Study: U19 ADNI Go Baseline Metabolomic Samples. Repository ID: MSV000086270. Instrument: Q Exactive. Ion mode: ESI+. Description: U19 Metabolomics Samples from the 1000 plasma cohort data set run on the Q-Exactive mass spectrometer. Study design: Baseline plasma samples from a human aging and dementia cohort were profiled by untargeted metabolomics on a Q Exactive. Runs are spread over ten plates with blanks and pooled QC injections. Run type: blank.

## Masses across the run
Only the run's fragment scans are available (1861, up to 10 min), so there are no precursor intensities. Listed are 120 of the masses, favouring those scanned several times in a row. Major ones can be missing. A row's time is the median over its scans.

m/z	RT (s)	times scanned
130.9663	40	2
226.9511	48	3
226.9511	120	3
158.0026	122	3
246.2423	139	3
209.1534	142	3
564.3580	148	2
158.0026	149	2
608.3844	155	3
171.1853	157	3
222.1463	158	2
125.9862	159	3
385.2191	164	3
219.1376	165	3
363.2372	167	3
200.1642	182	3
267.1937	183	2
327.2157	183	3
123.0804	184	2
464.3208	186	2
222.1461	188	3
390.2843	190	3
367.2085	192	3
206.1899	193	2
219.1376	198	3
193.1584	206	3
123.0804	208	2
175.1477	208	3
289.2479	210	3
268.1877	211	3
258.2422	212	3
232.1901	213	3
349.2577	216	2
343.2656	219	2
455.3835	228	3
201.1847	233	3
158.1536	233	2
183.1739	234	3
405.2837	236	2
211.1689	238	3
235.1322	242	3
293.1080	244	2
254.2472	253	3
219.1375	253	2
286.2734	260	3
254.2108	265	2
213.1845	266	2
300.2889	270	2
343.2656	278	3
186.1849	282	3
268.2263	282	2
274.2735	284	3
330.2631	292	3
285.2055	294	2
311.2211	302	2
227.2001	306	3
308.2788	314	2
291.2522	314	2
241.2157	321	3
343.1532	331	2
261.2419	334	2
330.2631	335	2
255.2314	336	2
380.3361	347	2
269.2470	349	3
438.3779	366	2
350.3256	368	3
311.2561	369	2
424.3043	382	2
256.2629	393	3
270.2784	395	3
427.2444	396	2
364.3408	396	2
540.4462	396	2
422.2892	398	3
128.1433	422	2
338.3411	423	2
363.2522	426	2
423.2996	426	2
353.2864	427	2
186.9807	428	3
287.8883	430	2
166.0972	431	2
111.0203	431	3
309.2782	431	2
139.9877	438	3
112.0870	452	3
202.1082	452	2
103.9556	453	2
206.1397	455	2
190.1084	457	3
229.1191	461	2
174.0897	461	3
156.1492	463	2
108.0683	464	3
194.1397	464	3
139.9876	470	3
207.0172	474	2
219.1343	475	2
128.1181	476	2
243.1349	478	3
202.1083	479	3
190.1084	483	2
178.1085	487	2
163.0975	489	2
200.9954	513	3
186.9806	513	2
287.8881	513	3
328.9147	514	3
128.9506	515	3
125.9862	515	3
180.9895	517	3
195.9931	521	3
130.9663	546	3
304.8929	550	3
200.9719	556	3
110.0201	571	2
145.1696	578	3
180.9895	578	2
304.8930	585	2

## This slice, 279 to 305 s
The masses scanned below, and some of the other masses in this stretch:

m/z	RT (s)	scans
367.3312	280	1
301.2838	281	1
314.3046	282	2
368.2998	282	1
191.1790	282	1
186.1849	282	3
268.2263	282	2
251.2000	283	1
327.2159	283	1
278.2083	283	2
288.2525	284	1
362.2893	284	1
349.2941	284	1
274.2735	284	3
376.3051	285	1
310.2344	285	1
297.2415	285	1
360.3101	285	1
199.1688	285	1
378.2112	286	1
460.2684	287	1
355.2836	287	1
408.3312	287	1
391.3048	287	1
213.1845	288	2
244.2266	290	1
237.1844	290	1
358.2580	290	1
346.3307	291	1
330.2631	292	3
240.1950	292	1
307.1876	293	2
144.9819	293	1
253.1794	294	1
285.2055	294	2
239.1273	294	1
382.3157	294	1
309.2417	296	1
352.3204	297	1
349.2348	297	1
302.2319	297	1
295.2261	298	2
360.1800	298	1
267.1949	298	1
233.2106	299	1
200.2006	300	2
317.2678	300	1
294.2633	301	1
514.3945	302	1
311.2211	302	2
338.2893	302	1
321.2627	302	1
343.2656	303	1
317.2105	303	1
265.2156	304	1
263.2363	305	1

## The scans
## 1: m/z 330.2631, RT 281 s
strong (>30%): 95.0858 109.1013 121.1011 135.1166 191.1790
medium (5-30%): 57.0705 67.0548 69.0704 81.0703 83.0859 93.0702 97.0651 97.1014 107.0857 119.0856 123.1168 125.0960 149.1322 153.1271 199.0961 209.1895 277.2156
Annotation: Likely formula C18H32O4 ([M+NH4]+, ion C18H36NO4+).
Fragment ions:
- 277.2156 = C18H29O2+ (loss of 2 H2O + NH3)
- 209.1895 = C14H25O+
- 153.1271 = C10H17O+
- 149.1322 = C11H17+
- 125.0960 = C8H13O+
- 119.0856 = C9H11+
- 109.1013 = C8H13+
- 107.0857 = C8H11+
- 97.1014 = C7H13+
- 97.0651 = C6H9O+
- 95.0858 = C7H11+
- 93.0702 = C7H9+
- 83.0859 = C6H11+
- 81.0703 = C6H9+
- 69.0704 = C5H9+
- 67.0548 = C5H7+
- 57.0705 = C4H9+

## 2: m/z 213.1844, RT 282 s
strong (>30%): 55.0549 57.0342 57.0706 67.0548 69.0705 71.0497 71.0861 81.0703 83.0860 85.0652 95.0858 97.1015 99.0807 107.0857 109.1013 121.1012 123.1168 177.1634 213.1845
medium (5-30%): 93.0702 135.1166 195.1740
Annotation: Likely formula C13H24O2 ([M+H]+, ion C13H25O2+).
Fragment ions:
- 213.1845 = C13H25O2+ precursor
- 195.1740 = C13H23O+ (loss of H2O)
- 177.1634 = C13H21+ (loss of 2 H2O)
- 109.1013 = C8H13+
- 107.0857 = C8H11+
- 99.0807 = C6H11O+
- 97.1015 = C7H13+
- 95.0858 = C7H11+
- 93.0702 = C7H9+
- 85.0652 = C5H9O+
- 83.0860 = C6H11+
- 81.0703 = C6H9+
- 71.0861 = C5H11+
- 71.0497 = C4H7O+
- 69.0705 = C5H9+
- 67.0548 = C5H7+
- 57.0706 = C4H9+
- 57.0342 = C3H5O+
- 55.0549 = C4H7+

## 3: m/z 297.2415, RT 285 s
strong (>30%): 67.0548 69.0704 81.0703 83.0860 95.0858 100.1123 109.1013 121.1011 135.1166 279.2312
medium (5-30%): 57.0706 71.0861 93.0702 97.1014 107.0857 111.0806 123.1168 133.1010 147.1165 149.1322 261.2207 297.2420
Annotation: Composition C18H33O3+; not identified further.
Fragment ions:
- 297.2420 = C18H33O3+ precursor
- 279.2312 = C18H31O2+ (loss of H2O)
- 261.2207 = C18H29O+ (loss of 2 H2O)
- 149.1322 = C11H17+
- 147.1165 = C11H15+
- 133.1010 = C10H13+
- 111.0806 = C7H11O+
- 109.1013 = C8H13+
- 107.0857 = C8H11+
- 97.1014 = C7H13+
- 95.0858 = C7H11+
- 93.0702 = C7H9+
- 83.0860 = C6H11+
- 81.0703 = C6H9+
- 71.0861 = C5H11+
- 69.0704 = C5H9+
- 67.0548 = C5H7+
- 57.0706 = C4H9+

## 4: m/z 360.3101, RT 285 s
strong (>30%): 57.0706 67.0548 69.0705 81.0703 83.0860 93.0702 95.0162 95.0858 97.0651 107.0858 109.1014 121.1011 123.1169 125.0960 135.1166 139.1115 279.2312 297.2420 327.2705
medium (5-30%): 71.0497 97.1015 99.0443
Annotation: Tentative composition C20H42NO4+.
Fragment ions:
- 297.2420 = C18H33O3+
- 279.2312 = C18H31O2+
- 139.1115 = C9H15O+
- 125.0960 = C8H13O+
- 109.1014 = C8H13+
- 107.0858 = C8H11+
- 99.0443 = C5H7O2+
- 97.1015 = C7H13+
- 97.0651 = C6H9O+
- 95.0858 = C7H11+
- 93.0702 = C7H9+
- 83.0860 = C6H11+
- 81.0703 = C6H9+
- 71.0497 = C4H7O+
- 69.0705 = C5H9+
- 67.0548 = C5H7+
- 57.0706 = C4H9+

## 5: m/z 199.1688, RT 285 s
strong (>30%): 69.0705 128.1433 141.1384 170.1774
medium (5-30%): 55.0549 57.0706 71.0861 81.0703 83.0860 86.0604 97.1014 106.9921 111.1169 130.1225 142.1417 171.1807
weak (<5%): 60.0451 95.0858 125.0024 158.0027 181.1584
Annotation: Likely formula C12H22O2 ([M+H]+, ion C12H23O2+). Much of the strong signal is not assigned to this ion.

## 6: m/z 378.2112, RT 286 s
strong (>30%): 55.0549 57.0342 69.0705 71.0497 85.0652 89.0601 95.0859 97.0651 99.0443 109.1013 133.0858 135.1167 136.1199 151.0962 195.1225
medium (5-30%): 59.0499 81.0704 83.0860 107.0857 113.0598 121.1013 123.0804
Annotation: Likely formula C17H28O8 ([M+NH4]+, ion C17H32NO8+).
Fragment ions:
- 195.1225 = C8H19O5+
- 151.0962 = C6H15O4+
- 133.0858 = C6H13O3+
- 123.0804 = C8H11O+
- 113.0598 = C6H9O2+
- 109.1013 = C8H13+
- 107.0857 = C8H11+
- 99.0443 = C5H7O2+
- 97.0651 = C6H9O+
- 95.0859 = C7H11+
- 89.0601 = C4H9O2+
- 85.0652 = C5H9O+
- 83.0860 = C6H11+
- 81.0704 = C6H9+
- 71.0497 = C4H7O+
- 69.0705 = C5H9+
- 59.0499 = C3H7O+
- 57.0342 = C3H5O+
- 55.0549 = C4H7+
Ranked candidates for C17H28O8 [M+NH4]+:
- C(OCC(COCC1CO1)(COCC1CO1)COCC1CO1)C1CO1 (0.37)
- something else (0.63)

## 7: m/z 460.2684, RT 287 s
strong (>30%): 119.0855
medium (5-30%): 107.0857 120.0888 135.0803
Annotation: Formula candidates: C26H38NO6+ 0.74. Assuming C26H38NO6+: peaks explained: 135.0803 C9H11O+, 119.0855 C9H11+, 107.0857 C8H11+. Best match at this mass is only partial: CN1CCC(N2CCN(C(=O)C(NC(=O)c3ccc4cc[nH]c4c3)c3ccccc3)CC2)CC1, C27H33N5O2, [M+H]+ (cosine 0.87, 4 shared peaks).

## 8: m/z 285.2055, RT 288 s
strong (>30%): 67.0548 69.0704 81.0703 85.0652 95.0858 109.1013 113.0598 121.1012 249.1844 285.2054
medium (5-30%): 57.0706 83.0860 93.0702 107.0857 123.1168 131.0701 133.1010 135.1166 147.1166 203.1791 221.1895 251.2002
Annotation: Composition C16H29O4+; not identified further.
Fragment ions:
- 285.2054 = C16H29O4+ precursor
- 249.1844 = C16H25O2+ (loss of 2 H2O)
- 221.1895 = C15H25O+ (loss of CH2O2 + H2O)
- 203.1791 = C15H23+
- 147.1166 = C11H15+
- 133.1010 = C10H13+
- 131.0701 = C6H11O3+
- 113.0598 = C6H9O2+
- 109.1013 = C8H13+
- 107.0857 = C8H11+
- 95.0858 = C7H11+
- 93.0702 = C7H9+
- 85.0652 = C5H9O+
- 83.0860 = C6H11+
- 81.0703 = C6H9+
- 69.0704 = C5H9+
- 67.0548 = C5H7+
- 57.0706 = C4H9+

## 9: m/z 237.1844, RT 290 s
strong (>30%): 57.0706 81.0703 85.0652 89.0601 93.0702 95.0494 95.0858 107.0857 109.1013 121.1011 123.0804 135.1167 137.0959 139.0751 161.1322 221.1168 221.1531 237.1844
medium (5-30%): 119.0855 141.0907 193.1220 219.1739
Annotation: Composition C15H25O2+; not identified further.
Fragment ions:
- 237.1844 = C15H25O2+ precursor
- 221.1531 = C14H21O2+ (loss of CH4)
- 219.1739 = C15H23O+ (loss of H2O)
- 193.1220 = C12H17O2+ (loss of C3H8)
- 161.1322 = C12H17+ (loss of C3H8O2)
- 141.0907 = C8H13O2+ (loss of C7H12)
- 139.0751 = C8H11O2+ (loss of C7H14)
- 137.0959 = C9H13O+
- 123.0804 = C8H11O+
- 119.0855 = C9H11+
- 109.1013 = C8H13+
- 107.0857 = C8H11+
- 95.0858 = C7H11+
- 95.0494 = C6H7O+
- 93.0702 = C7H9+
- 85.0652 = C5H9O+
- 81.0703 = C6H9+
- 57.0706 = C4H9+

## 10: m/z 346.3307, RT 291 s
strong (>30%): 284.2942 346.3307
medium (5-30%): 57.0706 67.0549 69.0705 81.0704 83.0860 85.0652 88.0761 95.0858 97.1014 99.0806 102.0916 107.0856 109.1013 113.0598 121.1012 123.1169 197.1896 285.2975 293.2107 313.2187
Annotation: Tentative composition C20H44NO3+.
Fragment ions:
- 346.3307 = C20H44NO3+ precursor
- 284.2942 = C18H38NO+ (loss of C2H6O2)
- 113.0598 = C6H9O2+
- 109.1013 = C8H13+
- 107.0856 = C8H11+
- 102.0916 = C5H12NO+
- 99.0806 = C6H11O+
- 97.1014 = C7H13+
- 95.0858 = C7H11+
- 88.0761 = C4H10NO+
- 85.0652 = C5H9O+
- 83.0860 = C6H11+
- 81.0704 = C6H9+
- 69.0705 = C5H9+
- 67.0549 = C5H7+
- 57.0706 = C4H9+

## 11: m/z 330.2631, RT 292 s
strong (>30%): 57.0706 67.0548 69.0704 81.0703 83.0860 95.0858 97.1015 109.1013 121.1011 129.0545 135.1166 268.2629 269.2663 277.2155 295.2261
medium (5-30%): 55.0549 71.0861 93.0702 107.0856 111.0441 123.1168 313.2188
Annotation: Composition C18H36NO4+; not identified further.
Fragment ions:
- 295.2261 = C18H31O3+ (loss of H2O + NH3)
- 277.2155 = C18H29O2+ (loss of 2 H2O + NH3)
- 268.2629 = C17H34NO+ (loss of CH2O3)
- 129.0545 = C6H9O3+
- 111.0441 = C6H7O2+
- 109.1013 = C8H13+
- 107.0856 = C8H11+
- 97.1015 = C7H13+
- 95.0858 = C7H11+
- 93.0702 = C7H9+
- 83.0860 = C6H11+
- 81.0703 = C6H9+
- 71.0861 = C5H11+
- 69.0704 = C5H9+
- 67.0548 = C5H7+
- 57.0706 = C4H9+
- 55.0549 = C4H7+

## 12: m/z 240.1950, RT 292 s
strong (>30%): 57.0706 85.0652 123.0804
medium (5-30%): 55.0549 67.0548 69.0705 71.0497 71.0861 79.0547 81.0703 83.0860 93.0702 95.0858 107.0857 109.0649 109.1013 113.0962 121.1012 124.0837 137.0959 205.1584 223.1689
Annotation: Likely formula C14H22O2 ([M+NH4]+, ion C14H26NO2+).
Fragment ions:
- 223.1689 = C14H23O2+ (loss of NH3)
- 205.1584 = C14H21O+ (loss of H2O + NH3)
- 137.0959 = C9H13O+
- 123.0804 = C8H11O+
- 113.0962 = C7H13O+
- 109.1013 = C8H13+
- 109.0649 = C7H9O+
- 107.0857 = C8H11+
- 95.0858 = C7H11+
- 93.0702 = C7H9+
- 85.0652 = C5H9O+
- 83.0860 = C6H11+
- 81.0703 = C6H9+
- 79.0547 = C6H7+
- 71.0861 = C5H11+
- 71.0497 = C4H7O+
- 69.0705 = C5H9+
- 67.0548 = C5H7+
- 57.0706 = C4H9+
- 55.0549 = C4H7+

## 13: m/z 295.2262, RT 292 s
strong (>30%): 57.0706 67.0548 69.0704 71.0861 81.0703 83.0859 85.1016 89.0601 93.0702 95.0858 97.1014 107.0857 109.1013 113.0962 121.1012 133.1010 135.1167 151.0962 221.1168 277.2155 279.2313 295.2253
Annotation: Composition C18H31O3+; not identified further.
Fragment ions:
- 295.2253 = C18H31O3+ precursor
- 277.2155 = C18H29O2+ (loss of H2O)
- 133.1010 = C10H13+
- 113.0962 = C7H13O+
- 109.1013 = C8H13+
- 107.0857 = C8H11+
- 97.1014 = C7H13+
- 95.0858 = C7H11+
- 93.0702 = C7H9+
- 85.1016 = C6H13+
- 83.0859 = C6H11+
- 81.0703 = C6H9+
- 71.0861 = C5H11+
- 69.0704 = C5H9+
- 67.0548 = C5H7+
- 57.0706 = C4H9+

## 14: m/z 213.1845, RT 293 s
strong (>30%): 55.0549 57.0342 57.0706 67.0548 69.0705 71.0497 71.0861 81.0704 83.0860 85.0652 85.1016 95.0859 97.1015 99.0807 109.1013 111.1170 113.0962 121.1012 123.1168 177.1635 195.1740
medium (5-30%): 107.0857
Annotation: Likely formula C13H24O2 ([M+H]+, ion C13H25O2+).
Fragment ions:
- 195.1740 = C13H23O+ (loss of H2O)
- 177.1635 = C13H21+ (loss of 2 H2O)
- 113.0962 = C7H13O+
- 111.1170 = C8H15+
- 109.1013 = C8H13+
- 107.0857 = C8H11+
- 99.0807 = C6H11O+
- 97.1015 = C7H13+
- 95.0859 = C7H11+
- 85.1016 = C6H13+
- 85.0652 = C5H9O+
- 83.0860 = C6H11+
- 81.0704 = C6H9+
- 71.0861 = C5H11+
- 71.0497 = C4H7O+
- 69.0705 = C5H9+
- 67.0548 = C5H7+
- 57.0706 = C4H9+
- 57.0342 = C3H5O+
- 55.0549 = C4H7+

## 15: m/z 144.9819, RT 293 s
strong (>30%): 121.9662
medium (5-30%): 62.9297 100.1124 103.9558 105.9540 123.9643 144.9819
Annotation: Reads as inorganic or metal-containing ion.

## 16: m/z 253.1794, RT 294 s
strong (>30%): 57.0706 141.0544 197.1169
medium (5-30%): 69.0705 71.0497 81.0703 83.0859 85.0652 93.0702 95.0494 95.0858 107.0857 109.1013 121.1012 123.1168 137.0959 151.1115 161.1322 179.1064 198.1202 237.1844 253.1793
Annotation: Likely formula C15H24O3 ([M+H]+, ion C15H25O3+).
Fragment ions:
- 253.1793 = C15H25O3+ precursor
- 197.1169 = C11H17O3+ (loss of C4H8)
- 179.1064 = C11H15O2+ (loss of C4H10O)
- 161.1322 = C12H17+ (loss of C3H8O3)
- 151.1115 = C10H15O+
- 141.0544 = C7H9O3+
- 137.0959 = C9H13O+
- 109.1013 = C8H13+
- 107.0857 = C8H11+
- 95.0858 = C7H11+
- 95.0494 = C6H7O+
- 93.0702 = C7H9+
- 85.0652 = C5H9O+
- 83.0859 = C6H11+
- 81.0703 = C6H9+
- 71.0497 = C4H7O+
- 69.0705 = C5H9+
- 57.0706 = C4H9+

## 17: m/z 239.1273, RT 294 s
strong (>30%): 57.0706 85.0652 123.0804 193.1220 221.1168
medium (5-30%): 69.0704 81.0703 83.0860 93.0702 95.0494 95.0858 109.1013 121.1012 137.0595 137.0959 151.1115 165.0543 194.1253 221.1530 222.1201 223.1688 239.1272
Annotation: Composition C13H19O4+; not identified further.
Fragment ions:
- 239.1272 = C13H19O4+ precursor
- 221.1168 = C13H17O3+ (loss of H2O)
- 193.1220 = C12H17O2+ (loss of CH2O2)
- 165.0543 = C9H9O3+ (loss of C4H10O)
- 151.1115 = C10H15O+ (loss of C3H4O3)
- 137.0959 = C9H13O+
- 137.0595 = C8H9O2+
- 123.0804 = C8H11O+
- 109.1013 = C8H13+
- 95.0858 = C7H11+
- 95.0494 = C6H7O+
- 93.0702 = C7H9+
- 85.0652 = C5H9O+
- 83.0860 = C6H11+
- 81.0703 = C6H9+
- 69.0704 = C5H9+
- 57.0706 = C4H9+

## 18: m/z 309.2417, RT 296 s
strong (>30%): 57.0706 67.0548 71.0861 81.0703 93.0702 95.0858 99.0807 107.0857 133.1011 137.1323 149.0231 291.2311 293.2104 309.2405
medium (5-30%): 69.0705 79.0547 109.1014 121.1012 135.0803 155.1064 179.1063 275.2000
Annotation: Likely formula C19H32O3 ([M+H]+, ion C19H33O3+).
Fragment ions:
- 309.2405 = C19H33O3+ precursor
- 293.2104 = C18H29O3+ (loss of CH4)
- 275.2000 = C18H27O2+
- 179.1063 = C11H15O2+
- 155.1064 = C9H15O2+
- 137.1323 = C10H17+
- 135.0803 = C9H11O+
- 133.1011 = C10H13+
- 109.1014 = C8H13+
- 107.0857 = C8H11+
- 99.0807 = C6H11O+
- 95.0858 = C7H11+
- 93.0702 = C7H9+
- 81.0703 = C6H9+
- 79.0547 = C6H7+
- 71.0861 = C5H11+
- 69.0705 = C5H9+
- 67.0548 = C5H7+
- 57.0706 = C4H9+

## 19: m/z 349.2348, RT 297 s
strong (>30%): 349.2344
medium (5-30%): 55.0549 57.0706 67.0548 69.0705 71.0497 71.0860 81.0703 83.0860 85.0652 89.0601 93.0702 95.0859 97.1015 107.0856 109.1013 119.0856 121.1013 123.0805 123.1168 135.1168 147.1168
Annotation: Likely formula C19H34O4 ([M+Na]+, ion C19H34NaO4+).
Fragment ions:
- 349.2344 = C19H34NaO4+ precursor
- 147.1168 = C11H15+
- 123.0805 = C8H11O+
- 119.0856 = C9H11+
- 109.1013 = C8H13+
- 107.0856 = C8H11+
- 97.1015 = C7H13+
- 95.0859 = C7H11+
- 93.0702 = C7H9+
- 85.0652 = C5H9O+
- 83.0860 = C6H11+
- 81.0703 = C6H9+
- 71.0860 = C5H11+
- 71.0497 = C4H7O+
- 69.0705 = C5H9+
- 67.0548 = C5H7+
- 57.0706 = C4H9+
- 55.0549 = C4H7+

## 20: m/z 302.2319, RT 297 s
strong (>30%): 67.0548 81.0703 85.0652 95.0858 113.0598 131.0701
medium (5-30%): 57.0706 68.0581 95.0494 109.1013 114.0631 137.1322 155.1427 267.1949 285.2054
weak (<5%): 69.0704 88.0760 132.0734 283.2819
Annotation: Likely formula C16H28O4 ([M+NH4]+, ion C16H32NO4+).
Fragment ions:
- 285.2054 = C16H29O4+ (loss of NH3)
- 267.1949 = C16H27O3+ (loss of H2O + NH3)
- 155.1427 = C10H19O+
- 137.1322 = C10H17+
- 131.0701 = C6H11O3+
- 113.0598 = C6H9O2+
- 109.1013 = C8H13+
- 95.0858 = C7H11+
- 95.0494 = C6H7O+
- 85.0652 = C5H9O+
- 81.0703 = C6H9+
- 69.0704 = C5H9+
- 67.0548 = C5H7+
- 57.0706 = C4H9+

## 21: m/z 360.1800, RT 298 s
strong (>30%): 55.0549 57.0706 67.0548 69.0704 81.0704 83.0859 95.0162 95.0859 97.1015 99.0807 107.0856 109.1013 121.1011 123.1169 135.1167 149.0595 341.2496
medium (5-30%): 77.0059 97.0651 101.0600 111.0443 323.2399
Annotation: Likely formula C20H22O5 ([M+NH4]+, ion C20H26NO5+).
Fragment ions:
- 149.0595 = C9H9O2+
- 111.0443 = C6H7O2+
- 109.1013 = C8H13+
- 107.0856 = C8H11+
- 101.0600 = C5H9O2+
- 99.0807 = C6H11O+
- 97.1015 = C7H13+
- 97.0651 = C6H9O+
- 95.0859 = C7H11+
- 83.0859 = C6H11+
- 81.0704 = C6H9+
- 69.0704 = C5H9+
- 67.0548 = C5H7+
- 57.0706 = C4H9+
- 55.0549 = C4H7+

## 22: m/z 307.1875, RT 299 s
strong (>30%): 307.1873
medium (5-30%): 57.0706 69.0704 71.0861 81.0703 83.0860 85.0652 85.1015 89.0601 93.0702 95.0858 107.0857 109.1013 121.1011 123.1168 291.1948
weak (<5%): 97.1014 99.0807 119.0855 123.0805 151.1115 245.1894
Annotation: Elutes with scan 20, and the two masses fit one molecule, C16H28O4, as [M+NH4]+ there and [M+Na]+ here. That would make the ion C16H28NaO4+.
Fragment ions:
- 307.1873 = C16H28NaO4+ precursor
- 151.1115 = C10H15O+
- 123.0805 = C8H11O+
- 119.0855 = C9H11+
- 109.1013 = C8H13+
- 107.0857 = C8H11+
- 99.0807 = C6H11O+
- 97.1014 = C7H13+
- 95.0858 = C7H11+
- 93.0702 = C7H9+
- 85.1015 = C6H13+
- 85.0652 = C5H9O+
- 83.0860 = C6H11+
- 81.0703 = C6H9+
- 71.0861 = C5H11+
- 69.0704 = C5H9+
- 57.0706 = C4H9+

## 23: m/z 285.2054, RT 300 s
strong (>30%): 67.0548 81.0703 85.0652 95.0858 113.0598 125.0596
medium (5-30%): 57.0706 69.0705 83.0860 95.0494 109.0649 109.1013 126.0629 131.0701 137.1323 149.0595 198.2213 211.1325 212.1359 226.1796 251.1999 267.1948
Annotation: Comes out with scan 20, and together they fit one molecule, C16H28O4, as [M+NH4]+ there and [M+H]+ here. So this ion is probably C16H29O4+.
Fragment ions:
- 267.1948 = C16H27O3+ (loss of H2O)
- 211.1325 = C12H19O3+ (loss of C4H10O)
- 149.0595 = C9H9O2+
- 137.1323 = C10H17+
- 131.0701 = C6H11O3+
- 125.0596 = C7H9O2+
- 113.0598 = C6H9O2+
- 109.1013 = C8H13+
- 109.0649 = C7H9O+
- 95.0858 = C7H11+
- 95.0494 = C6H7O+
- 85.0652 = C5H9O+
- 83.0860 = C6H11+
- 81.0703 = C6H9+
- 69.0705 = C5H9+
- 67.0548 = C5H7+
- 57.0706 = C4H9+

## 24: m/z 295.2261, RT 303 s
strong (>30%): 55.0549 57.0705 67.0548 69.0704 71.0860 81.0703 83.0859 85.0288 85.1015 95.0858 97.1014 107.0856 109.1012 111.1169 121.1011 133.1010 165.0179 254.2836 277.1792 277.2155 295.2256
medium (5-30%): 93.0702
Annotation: Composition C18H31O3+; not identified further.
Fragment ions:
- 295.2256 = C18H31O3+ precursor
- 277.2155 = C18H29O2+ (loss of H2O)
- 133.1010 = C10H13+
- 111.1169 = C8H15+
- 109.1012 = C8H13+
- 107.0856 = C8H11+
- 97.1014 = C7H13+
- 95.0858 = C7H11+
- 93.0702 = C7H9+
- 85.1015 = C6H13+
- 85.0288 = C4H5O2+
- 83.0859 = C6H11+
- 81.0703 = C6H9+
- 71.0860 = C5H11+
- 69.0704 = C5H9+
- 67.0548 = C5H7+
- 57.0705 = C4H9+
- 55.0549 = C4H7+

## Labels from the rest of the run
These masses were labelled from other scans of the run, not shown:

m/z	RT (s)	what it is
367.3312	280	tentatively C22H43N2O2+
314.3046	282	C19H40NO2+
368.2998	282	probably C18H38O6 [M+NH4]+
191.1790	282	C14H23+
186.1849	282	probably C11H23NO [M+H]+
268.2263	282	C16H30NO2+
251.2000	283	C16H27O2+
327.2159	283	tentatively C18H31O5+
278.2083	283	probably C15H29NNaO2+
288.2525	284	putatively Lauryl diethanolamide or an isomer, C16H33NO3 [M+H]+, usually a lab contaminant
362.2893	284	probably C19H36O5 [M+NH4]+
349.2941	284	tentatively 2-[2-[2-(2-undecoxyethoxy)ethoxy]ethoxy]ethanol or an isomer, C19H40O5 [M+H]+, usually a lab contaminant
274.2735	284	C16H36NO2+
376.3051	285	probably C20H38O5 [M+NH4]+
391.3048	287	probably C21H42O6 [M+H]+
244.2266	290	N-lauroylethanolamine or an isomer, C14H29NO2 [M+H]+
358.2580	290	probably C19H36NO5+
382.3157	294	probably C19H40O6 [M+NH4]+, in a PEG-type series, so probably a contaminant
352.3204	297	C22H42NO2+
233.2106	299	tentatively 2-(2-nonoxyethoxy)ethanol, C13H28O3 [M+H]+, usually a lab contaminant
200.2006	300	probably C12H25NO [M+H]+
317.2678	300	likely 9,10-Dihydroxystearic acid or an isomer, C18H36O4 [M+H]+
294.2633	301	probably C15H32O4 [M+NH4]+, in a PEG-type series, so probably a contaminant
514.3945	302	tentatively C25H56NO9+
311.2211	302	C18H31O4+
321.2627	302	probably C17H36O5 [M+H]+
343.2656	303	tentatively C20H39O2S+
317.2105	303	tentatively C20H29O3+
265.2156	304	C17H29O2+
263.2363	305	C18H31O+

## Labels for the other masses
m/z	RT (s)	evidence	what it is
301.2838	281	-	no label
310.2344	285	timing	probably [M+Na]+ of the molecule that gives 288.2525 (putatively Lauryl diethanolamide or an isomer), usually a lab contaminant
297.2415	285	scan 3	C18H33O3+
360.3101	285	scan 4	tentatively C20H42NO4+
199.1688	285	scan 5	probably C12H22O2 [M+H]+ (the spectrum may be mixed)
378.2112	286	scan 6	probably C17H28O8 [M+NH4]+
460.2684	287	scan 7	no label
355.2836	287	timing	probably [M+H-2H2O]+ of the molecule that gives 391.3048 (C21H42O6)
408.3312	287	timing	probably [M+NH4]+ of the molecule that gives 391.3048 (C21H42O6)
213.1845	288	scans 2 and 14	probably C13H24O2 [M+H]+
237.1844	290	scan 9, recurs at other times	C15H25O2+ (perhaps background, or a peak's tail)
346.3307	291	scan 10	tentatively C20H44NO3+
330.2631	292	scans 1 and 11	probably C18H32O4 [M+NH4]+
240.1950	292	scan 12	probably C14H22O2 [M+NH4]+
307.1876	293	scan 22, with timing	probably [M+Na]+ of the molecule that gives 302.2319 (C16H28O4)
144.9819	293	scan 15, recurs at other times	probably an inorganic or metal-containing ion (perhaps background, or a peak's tail)
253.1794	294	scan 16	probably C15H24O3 [M+H]+
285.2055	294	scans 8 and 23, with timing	probably [M+H]+ of the molecule that gives 302.2319 (C16H28O4)
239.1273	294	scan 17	C13H19O4+
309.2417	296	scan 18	probably C19H32O3 [M+H]+
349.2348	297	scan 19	probably C19H34O4 [M+Na]+
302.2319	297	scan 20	probably C16H28O4 [M+NH4]+
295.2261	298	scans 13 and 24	C18H31O3+
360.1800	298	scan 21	probably C20H22O5 [M+NH4]+
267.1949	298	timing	probably [M+H-H2O]+ of the molecule that gives 302.2319 (C16H28O4)
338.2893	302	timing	probably [M+NH4]+ of the molecule that gives 321.2627 (C17H36O5)

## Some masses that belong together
- At 284 s, 2 masses probably come from one molecule, putatively Lauryl diethanolamide or an isomer (C16H33NO3), usually a lab contaminant: 288.2525 [M+H]+ and 310.2344 [M+Na]+.
- At 287 s, 3 masses probably come from one molecule, C21H42O6: 391.3048 [M+H]+, 408.3312 [M+NH4]+ and 355.2836 [M+H-2H2O]+.
- At 297 s, 4 masses probably come from one molecule, C16H28O4: 302.2319 [M+NH4]+, 285.2055 [M+H]+, 307.1876 [M+Na]+ and 267.1949 [M+H-H2O]+.
- At 302 s, 2 masses probably come from one molecule, C17H36O5: 321.2627 [M+H]+ and 338.2893 [M+NH4]+.